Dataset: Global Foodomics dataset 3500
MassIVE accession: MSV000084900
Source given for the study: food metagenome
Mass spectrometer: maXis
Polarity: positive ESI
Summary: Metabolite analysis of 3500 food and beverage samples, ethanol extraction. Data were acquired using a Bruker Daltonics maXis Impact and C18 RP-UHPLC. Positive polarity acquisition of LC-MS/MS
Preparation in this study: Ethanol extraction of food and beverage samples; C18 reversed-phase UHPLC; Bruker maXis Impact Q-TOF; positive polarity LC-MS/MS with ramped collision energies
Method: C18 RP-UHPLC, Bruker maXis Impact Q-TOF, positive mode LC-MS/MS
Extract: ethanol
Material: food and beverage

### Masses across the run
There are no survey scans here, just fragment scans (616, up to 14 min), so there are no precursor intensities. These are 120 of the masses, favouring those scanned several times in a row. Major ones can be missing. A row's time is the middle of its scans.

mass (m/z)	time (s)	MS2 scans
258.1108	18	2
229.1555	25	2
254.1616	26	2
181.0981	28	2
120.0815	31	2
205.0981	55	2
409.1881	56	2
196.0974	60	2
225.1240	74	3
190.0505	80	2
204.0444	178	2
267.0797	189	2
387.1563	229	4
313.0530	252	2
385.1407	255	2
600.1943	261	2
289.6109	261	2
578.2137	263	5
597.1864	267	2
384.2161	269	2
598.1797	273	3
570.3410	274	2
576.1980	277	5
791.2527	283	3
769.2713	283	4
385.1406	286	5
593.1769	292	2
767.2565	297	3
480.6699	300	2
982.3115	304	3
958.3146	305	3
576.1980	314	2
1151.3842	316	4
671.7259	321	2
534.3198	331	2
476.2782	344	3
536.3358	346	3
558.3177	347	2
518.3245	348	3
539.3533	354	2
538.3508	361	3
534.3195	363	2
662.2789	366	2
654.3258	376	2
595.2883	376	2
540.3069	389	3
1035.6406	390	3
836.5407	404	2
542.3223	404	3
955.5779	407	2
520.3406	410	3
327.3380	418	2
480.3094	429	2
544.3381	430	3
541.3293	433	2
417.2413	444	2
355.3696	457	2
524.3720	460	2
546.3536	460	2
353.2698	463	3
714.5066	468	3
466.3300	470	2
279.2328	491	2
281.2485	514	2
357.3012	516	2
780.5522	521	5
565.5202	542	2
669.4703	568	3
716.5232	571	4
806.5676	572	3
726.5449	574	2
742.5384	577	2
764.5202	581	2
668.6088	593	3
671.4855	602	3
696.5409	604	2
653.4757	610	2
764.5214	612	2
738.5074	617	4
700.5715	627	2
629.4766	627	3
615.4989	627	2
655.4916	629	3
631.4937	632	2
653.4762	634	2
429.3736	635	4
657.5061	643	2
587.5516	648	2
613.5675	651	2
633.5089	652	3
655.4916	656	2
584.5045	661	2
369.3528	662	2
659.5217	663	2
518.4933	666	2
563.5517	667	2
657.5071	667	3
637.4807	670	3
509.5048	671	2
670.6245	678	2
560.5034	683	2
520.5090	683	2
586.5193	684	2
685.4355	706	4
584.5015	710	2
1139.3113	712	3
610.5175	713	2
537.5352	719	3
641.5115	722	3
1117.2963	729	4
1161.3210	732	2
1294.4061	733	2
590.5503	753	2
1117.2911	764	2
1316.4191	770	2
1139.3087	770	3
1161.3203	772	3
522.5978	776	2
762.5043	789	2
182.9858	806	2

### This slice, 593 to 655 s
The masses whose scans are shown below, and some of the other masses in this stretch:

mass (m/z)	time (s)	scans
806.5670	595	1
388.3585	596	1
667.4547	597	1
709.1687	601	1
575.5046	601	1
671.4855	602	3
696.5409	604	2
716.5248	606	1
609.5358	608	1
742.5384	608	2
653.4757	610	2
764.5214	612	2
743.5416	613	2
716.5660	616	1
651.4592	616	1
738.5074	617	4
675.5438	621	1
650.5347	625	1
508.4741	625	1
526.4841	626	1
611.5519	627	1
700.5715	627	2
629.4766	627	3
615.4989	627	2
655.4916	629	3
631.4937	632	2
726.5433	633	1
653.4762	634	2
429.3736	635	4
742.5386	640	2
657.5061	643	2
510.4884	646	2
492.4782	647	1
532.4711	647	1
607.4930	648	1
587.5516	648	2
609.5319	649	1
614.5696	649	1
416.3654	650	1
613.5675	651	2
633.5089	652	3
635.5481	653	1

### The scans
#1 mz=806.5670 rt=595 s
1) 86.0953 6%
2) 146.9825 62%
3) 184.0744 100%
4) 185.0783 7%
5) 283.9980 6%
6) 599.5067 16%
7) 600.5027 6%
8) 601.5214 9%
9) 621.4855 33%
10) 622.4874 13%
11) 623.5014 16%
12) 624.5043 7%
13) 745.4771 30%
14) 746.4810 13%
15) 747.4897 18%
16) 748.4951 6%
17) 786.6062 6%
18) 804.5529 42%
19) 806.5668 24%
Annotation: C46H81NO8P+; most likely C46H80NO8P as [M+H]+. No structure assigned. Likely class: Glycerophospholipids. This scan alone may not settle the call.
Peak formulas, by exact mass: 806.5668 = precursor; 621.4855 = C34H70O7P+; 601.5214 = C39H69O4+; 600.5027 = C38H66NO4+; 599.5067 = C39H67O4+; 283.9980 = C10H7NO7P+; 184.0744 = C5H15NO4P+

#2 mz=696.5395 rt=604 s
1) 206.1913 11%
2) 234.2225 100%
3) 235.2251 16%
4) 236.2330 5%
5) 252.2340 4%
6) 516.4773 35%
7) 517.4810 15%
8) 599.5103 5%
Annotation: Tentatively the lipid HexCer 34:3;O2 (C40H73NO8, [M+H]+).
Peak formulas, by exact mass: 252.2340 = C16H30NO+; 234.2225 = C16H28N+; 206.1913 = C14H24N+

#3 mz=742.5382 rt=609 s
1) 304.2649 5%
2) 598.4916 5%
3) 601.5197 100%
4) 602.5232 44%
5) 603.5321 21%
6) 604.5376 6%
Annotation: Fragments are those of a phosphatidylethanolamine. Mass fits PE 36:3, C41H76NO8P, as [M+H]+. Sum composition; the individual chains are not resolved.
Peak formulas, by exact mass: 601.5197 = C39H69O4+; 304.2649 = C20H34NO+

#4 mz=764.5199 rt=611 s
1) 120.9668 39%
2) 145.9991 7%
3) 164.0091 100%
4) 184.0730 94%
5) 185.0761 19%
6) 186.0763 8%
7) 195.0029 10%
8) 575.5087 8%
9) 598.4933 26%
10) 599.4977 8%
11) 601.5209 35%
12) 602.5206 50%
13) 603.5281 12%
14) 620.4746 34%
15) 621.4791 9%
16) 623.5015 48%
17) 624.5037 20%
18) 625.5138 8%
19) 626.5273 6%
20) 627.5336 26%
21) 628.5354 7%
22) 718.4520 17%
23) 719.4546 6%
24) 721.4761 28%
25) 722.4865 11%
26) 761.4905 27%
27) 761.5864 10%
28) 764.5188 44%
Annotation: Appears at about the same time as scan 3, and together they fit one molecule, C41H76NO8P, as [M+H]+ there and [M+Na]+ here. That would make the ion C41H76NNaO8P+.
Peak formulas, by exact mass: 764.5188 = precursor; 722.4865 = C39H72NaO8P+•; 627.5336 = C39H72NaO4+; 623.5015 = C39H68NaO4+; 598.4933 = C33H70NNaO4P+; 195.0029 = C3H9NaO6P+; 164.0091 = C2H8NNaO4P+; 145.9991 = C2H6NNaO3P+

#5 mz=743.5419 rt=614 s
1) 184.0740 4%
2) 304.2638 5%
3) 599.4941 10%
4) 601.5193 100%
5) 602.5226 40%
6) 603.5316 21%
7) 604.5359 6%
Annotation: Likely the lipid PE 36:3 (C41H76NO8P, [M+H]+). What was isolated is the M+1 isotope of that ion.

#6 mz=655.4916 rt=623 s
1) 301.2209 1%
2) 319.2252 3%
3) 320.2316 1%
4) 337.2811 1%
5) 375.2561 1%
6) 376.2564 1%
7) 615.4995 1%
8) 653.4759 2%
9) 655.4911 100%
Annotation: C39H68NaO6+; most likely C39H68O6 as [M+Na]+. No structure assigned. Likely class: Glycerolipids.
Peak formulas, by exact mass: 655.4911 = precursor; 375.2561 = C23H35O4+; 319.2252 = C18H32NaO3+

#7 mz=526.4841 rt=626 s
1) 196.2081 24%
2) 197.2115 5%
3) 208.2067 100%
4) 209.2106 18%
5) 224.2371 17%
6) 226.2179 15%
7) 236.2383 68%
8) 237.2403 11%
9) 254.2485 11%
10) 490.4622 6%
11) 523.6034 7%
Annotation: The ion is C32H64NO4+.
Peak formulas, by exact mass: 490.4622 = C32H60NO2+ loss of 2 H2O; 254.2485 = C16H32NO+; 236.2383 = C16H30N+; 226.2179 = C14H28NO+; 224.2371 = C15H30N+; 208.2067 = C14H26N+; 196.2081 = C13H26N+

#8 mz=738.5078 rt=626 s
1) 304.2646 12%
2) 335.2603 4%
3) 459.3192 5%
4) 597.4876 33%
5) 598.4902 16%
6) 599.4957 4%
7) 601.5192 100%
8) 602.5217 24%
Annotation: C39H74NNaO8P+; most likely C39H74NO8P as [M+Na]+. No structure assigned. Likely class: Glycerophospholipids.
Peak formulas, by exact mass: 601.5192 = C37H70NaO4+; 597.4876 = C37H66NaO4+; 335.2603 = C21H35O3+; 304.2646 = C20H34NO+

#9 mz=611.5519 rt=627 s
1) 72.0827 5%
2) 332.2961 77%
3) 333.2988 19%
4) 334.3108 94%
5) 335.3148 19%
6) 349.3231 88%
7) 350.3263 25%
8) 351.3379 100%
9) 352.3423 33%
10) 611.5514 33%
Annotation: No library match. Tentative formulas, best first: C40H71N2O2+, score 0.74. Under C40H71N2O2+: fragment formulas: 351.3379 C22H43N2O+, 349.3231 C22H41N2O+, 334.3108 C22H40NO+, 332.2961 C22H38NO+.

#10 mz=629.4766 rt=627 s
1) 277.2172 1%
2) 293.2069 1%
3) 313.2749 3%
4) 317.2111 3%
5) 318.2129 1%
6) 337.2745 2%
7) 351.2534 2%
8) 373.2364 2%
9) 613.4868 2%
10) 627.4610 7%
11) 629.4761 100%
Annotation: The ion is C37H66NaO6+. Likely class: Glycerolipids.
Peak formulas, by exact mass: 629.4761 = precursor; 373.2364 = C21H34NaO4+; 313.2749 = C19H37O3+; 277.2172 = C18H29O2+

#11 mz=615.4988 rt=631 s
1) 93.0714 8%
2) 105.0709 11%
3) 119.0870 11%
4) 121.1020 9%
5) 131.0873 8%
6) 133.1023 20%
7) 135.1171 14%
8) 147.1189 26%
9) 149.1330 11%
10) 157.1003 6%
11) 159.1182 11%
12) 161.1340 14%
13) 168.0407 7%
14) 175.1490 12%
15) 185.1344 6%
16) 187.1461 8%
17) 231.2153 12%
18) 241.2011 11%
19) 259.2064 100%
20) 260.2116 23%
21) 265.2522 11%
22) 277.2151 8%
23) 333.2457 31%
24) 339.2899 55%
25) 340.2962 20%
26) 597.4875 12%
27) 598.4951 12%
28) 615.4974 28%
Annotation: C39H67O5+; most likely C39H66O5 as [M+H]+. No structure assigned. Likely class: Glycerolipids.
Peak formulas, by exact mass: 615.4974 = precursor; 598.4951 = C39H66O4+•; 597.4875 = C39H65O4+ loss of H2O; 339.2899 = C21H39O3+; 333.2457 = C21H33O3+; 259.2064 = C18H27O+; 185.1344 = C14H17+; 175.1490 = C13H19+; 161.1340 = C12H17+; 159.1182 = C12H15+; 149.1330 = C11H17+; 135.1171 = C10H15+; 133.1023 = C10H13+; 121.1020 = C9H13+; 119.0870 = C9H11+; 105.0709 = C8H9+

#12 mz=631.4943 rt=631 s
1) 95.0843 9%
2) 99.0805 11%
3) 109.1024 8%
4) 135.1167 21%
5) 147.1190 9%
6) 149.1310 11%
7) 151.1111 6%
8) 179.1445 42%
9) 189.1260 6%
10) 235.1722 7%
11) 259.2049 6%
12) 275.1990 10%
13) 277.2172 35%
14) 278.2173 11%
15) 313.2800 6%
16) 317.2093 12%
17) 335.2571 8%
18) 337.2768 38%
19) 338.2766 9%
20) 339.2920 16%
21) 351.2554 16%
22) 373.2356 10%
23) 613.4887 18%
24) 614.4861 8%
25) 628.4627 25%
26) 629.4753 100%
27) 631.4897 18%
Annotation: The ion is C39H67O6+. This scan alone may not settle the call.
Peak formulas, by exact mass: 631.4897 = precursor; 613.4887 = C39H65O5+ loss of H2O; 351.2554 = C21H35O4+; 339.2920 = C21H39O3+; 337.2768 = C21H37O3+; 277.2172 = C18H29O2+; 179.1445 = C12H19O+; 135.1167 = C10H15+; 109.1024 = C8H13+; 99.0805 = C6H11O+

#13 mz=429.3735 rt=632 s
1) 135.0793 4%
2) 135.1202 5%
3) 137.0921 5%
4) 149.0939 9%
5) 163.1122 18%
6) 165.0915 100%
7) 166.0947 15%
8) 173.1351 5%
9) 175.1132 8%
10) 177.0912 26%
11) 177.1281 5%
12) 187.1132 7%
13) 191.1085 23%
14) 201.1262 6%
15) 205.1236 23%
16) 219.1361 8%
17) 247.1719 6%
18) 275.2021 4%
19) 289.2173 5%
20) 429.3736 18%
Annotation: C29H49O2+; most likely C29H48O2 as [M+H]+. No structure assigned. Likely class: Prenol lipids.
Peak formulas, by exact mass: 429.3736 = precursor; 289.2173 = C19H29O2+; 275.2021 = C18H27O2+; 247.1719 = C16H23O2+; 205.1236 = C13H17O2+; 191.1085 = C12H15O2+; 187.1132 = C13H15O+; 177.1281 = C12H17O+; 177.0912 = C11H13O2+; 175.1132 = C12H15O+; 165.0915 = C10H13O2+; 163.1122 = C11H15O+

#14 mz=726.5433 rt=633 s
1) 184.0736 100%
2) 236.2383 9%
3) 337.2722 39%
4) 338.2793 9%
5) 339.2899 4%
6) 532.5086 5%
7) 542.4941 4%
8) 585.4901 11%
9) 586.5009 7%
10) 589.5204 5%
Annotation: The ion is C41H77NO7P+. Likely class: Glycerophospholipids.
Peak formulas, by exact mass: 589.5204 = C38H69O4+; 586.5009 = C34H69NO4P+; 585.4901 = C38H65O4+; 542.4941 = C36H64NO2+; 532.5086 = C35H66NO2+; 339.2899 = C21H39O3+; 236.2383 = C16H30N+; 184.0736 = C5H15NO4P+

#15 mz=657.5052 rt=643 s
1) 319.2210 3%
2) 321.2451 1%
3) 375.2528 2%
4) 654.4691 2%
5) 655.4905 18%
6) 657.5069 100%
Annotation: The ion is C39H70NaO6+.

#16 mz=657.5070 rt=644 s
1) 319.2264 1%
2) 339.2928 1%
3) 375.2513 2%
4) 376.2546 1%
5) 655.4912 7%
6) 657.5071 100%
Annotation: The ion is C39H70NaO6+.

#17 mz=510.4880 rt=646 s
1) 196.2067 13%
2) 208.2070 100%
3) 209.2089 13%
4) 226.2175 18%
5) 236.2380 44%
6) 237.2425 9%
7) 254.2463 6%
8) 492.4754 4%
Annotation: Likely the lipid Cer 32:1;O2 (C32H63NO3, [M+H]+).
Peak formulas, by exact mass: 236.2380 = C16H30N+; 226.2175 = C14H28NO+; 208.2070 = C14H26N+; 196.2067 = C13H26N+

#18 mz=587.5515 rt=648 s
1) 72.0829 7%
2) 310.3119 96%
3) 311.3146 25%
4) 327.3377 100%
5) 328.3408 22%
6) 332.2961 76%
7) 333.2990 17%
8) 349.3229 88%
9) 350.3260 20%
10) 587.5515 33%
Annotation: C38H71N2O2+; most likely C38H70N2O2 as [M+H]+. No structure assigned. Likely class: Fatty Acyls.
Peak formulas, by exact mass: 587.5515 = precursor; 349.3229 = C22H41N2O+; 332.2961 = C22H38NO+; 327.3377 = C20H43N2O+; 310.3119 = C20H40NO+
Possible structures for C38H70N2O2 [M+H]+ (probability): 17% CCC=CCC=CCC=CCCCCCCCC(=O)NCCCCNC(=O)CCCCCCCCCCCCCCC (in silico); 83% other

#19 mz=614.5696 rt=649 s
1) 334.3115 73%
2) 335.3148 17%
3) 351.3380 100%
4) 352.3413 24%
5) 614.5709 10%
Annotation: [M+H]+ of C40H72N2O2; a weak lead is CCCCCC=CCC=CCCCCCCCC(=O)NCCCCNC(=O)CCCCCCCC=CCC=CCCCCC or something close to it. What was isolated is the M+1 isotope of that ion.

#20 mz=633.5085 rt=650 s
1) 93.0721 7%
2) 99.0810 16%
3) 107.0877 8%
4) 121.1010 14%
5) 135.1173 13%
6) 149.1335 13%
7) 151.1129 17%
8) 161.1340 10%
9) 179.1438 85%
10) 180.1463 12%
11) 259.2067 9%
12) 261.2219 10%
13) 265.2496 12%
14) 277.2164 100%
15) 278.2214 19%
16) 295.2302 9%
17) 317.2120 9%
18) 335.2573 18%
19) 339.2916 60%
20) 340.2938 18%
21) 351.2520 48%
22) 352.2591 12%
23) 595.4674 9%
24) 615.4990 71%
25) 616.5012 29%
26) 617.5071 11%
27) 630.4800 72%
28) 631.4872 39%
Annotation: Tentative composition C39H69O6+.
Peak formulas, by exact mass: 615.4990 = C39H67O5+ loss of H2O; 339.2916 = C21H39O3+; 317.2120 = C20H29O3+; 277.2164 = C18H29O2+; 261.2219 = C18H29O+; 259.2067 = C18H27O+; 179.1438 = C12H19O+; 161.1340 = C12H17+; 151.1129 = C10H15O+; 149.1335 = C11H17+; 135.1173 = C10H15+; 121.1010 = C9H13+; 99.0810 = C6H11O+

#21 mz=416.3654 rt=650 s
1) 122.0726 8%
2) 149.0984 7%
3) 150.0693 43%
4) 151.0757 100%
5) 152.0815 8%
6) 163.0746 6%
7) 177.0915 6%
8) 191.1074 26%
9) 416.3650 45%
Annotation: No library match. Tentative formulas, best first: C24H51NO2P+, score 0.10.

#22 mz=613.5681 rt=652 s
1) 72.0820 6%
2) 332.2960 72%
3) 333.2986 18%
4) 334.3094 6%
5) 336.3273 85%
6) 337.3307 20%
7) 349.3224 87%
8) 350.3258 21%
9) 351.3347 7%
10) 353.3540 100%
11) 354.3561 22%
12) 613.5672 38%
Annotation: C40H73N2O2+; most likely C40H72N2O2 as [M+H]+. No structure assigned. This scan alone may not settle the call.
Peak formulas, by exact mass: 613.5672 = precursor; 353.3540 = C22H45N2O+; 349.3224 = C22H41N2O+; 336.3273 = C22H42NO+; 332.2960 = C22H38NO+; 72.0820 = C4H10N+
Possible structures for C40H72N2O2 [M+H]+ (probability): 42% CCCCCC=CCC=CCCCCCCCC(=O)NCCCCNC(=O)CCCCCCCC=CCC=CCCCCC; 26% CCCCCC=CCC=CCCCCCCCC(=O)NCC(C)CNC(=O)CCCCCCCC=CCC=CCCCCC; 32% other

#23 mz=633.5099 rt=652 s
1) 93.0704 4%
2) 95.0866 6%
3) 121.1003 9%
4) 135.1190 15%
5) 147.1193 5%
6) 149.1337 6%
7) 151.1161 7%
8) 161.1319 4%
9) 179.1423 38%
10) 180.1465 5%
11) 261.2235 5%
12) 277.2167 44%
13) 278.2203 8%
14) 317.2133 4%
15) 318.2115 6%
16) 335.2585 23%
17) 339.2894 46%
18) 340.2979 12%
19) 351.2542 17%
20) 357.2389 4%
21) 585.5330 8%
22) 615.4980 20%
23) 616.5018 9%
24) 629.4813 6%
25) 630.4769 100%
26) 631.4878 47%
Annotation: The ion is C39H69O6+.

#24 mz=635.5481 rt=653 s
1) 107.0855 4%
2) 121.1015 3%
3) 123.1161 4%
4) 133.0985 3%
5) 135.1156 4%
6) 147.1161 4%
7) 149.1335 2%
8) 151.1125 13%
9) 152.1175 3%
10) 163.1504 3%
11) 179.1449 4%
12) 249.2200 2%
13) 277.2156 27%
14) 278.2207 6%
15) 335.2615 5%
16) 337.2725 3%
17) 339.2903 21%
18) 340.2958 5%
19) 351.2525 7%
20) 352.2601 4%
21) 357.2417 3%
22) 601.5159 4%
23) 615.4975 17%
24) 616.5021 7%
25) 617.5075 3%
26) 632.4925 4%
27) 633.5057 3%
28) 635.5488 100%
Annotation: Appears at about the same time as scan 22, and together they fit one molecule, C40H72N2O2, as [M+H]+ there and [M+Na]+ here. [M+Na]+ of C40H72N2O2; a weak lead is CCCCCC=CCC=CCCCCCCCC(=O)NCCCCNC(=O)CCCCCCCC=CCC=CCCCCC or something close to it. Another ion of the same compound would help confirm this.
Peak formulas, by exact mass: 635.5488 = precursor; 339.2903 = C22H38NNa+•; 277.2156 = C16H30NaO2+; 249.2200 = C15H30NaO+; 179.1449 = C12H19O+; 151.1125 = C10H15O+; 149.1335 = C11H17+; 121.1015 = C9H13+; 107.0855 = C8H11+

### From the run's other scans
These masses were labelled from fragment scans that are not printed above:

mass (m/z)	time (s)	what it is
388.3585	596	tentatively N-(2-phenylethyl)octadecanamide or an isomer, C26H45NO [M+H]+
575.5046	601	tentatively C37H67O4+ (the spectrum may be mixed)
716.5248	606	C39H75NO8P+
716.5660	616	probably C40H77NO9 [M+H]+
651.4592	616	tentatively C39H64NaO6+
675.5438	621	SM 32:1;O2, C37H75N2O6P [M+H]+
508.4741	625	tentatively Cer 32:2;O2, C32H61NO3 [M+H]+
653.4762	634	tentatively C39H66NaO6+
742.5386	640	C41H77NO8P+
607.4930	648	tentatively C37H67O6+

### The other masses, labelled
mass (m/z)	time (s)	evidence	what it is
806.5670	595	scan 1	probably C46H80NO8P [M+H]+
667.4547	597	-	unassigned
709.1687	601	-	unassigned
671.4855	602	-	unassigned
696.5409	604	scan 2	tentatively HexCer 34:3;O2, C40H73NO8 [M+H]+
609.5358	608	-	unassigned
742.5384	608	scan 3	PE 36:3, C41H76NO8P [M+H]+
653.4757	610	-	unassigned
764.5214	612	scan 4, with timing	probably [M+Na]+ of the molecule that gives 742.5384 (PE 36:3)
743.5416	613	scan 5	perhaps an isotope peak of C41H77NO8P+
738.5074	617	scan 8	probably C39H74NO8P [M+Na]+
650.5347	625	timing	probably [M+NH4]+ of the molecule that gives 655.4916 (C39H68O6)
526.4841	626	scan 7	C32H64NO4+
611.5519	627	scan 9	unassigned
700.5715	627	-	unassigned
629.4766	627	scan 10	C37H66NaO6+
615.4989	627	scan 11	probably C39H66O5 [M+H]+
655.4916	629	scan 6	probably C39H68O6 [M+Na]+
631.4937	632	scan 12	probably C39H67O6+
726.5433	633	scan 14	C41H77NO7P+
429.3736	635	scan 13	probably C29H48O2 [M+H]+
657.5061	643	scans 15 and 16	probably C39H70NaO6+
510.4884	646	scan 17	likely Cer 32:1;O2, C32H63NO3 [M+H]+
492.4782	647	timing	probably [M+H-H2O]+ of the molecule that gives 510.4884 (likely Cer 32:1;O2)
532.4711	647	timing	probably [M+Na]+ of the molecule that gives 510.4884 (likely Cer 32:1;O2)
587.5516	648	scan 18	probably C38H70N2O2 [M+H]+
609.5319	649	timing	probably [M+Na]+ of the molecule that gives 587.5516 (C38H70N2O2)
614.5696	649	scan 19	perhaps an isotope peak of C40H73N2O2+
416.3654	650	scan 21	unassigned
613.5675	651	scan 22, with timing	probably [M+H]+ of the molecule that gives 635.5481 (C40H72N2O2)
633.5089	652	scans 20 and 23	tentatively C39H69O6+
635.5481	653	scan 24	tentatively CCCCCC=CCC=CCCCCCCCC(=O)NCCCCNC(=O)CCCCCCCC=CCC=CCCCCC or an isomer, C40H72N2O2 [M+Na]+

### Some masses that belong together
- At 608 s, 2 masses probably come from one molecule, PE 36:3 (C41H76NO8P): 742.5384 [M+H]+ and 764.5214 [M+Na]+.
- At 629 s, 2 masses probably come from one molecule, C39H68O6: 655.4916 [M+Na]+ and 650.5347 [M+NH4]+.
- At 646 s, 3 masses probably come from one molecule, likely Cer 32:1;O2 (C32H63NO3): 510.4884 [M+H]+, 532.4711 [M+Na]+ and 492.4782 [M+H-H2O]+.
- At 648 s, 2 masses probably come from one molecule, C38H70N2O2: 587.5516 [M+H]+ and 609.5319 [M+Na]+.
- At 653 s, 2 masses probably come from one molecule, tentatively CCCCCC=CCC=CCCCCCCCC(=O)NCCCCNC(=O)CCCCCCCC=CCC=CCCCCC or an isomer (C40H72N2O2): 635.5481 [M+Na]+ and 613.5675 [M+H]+.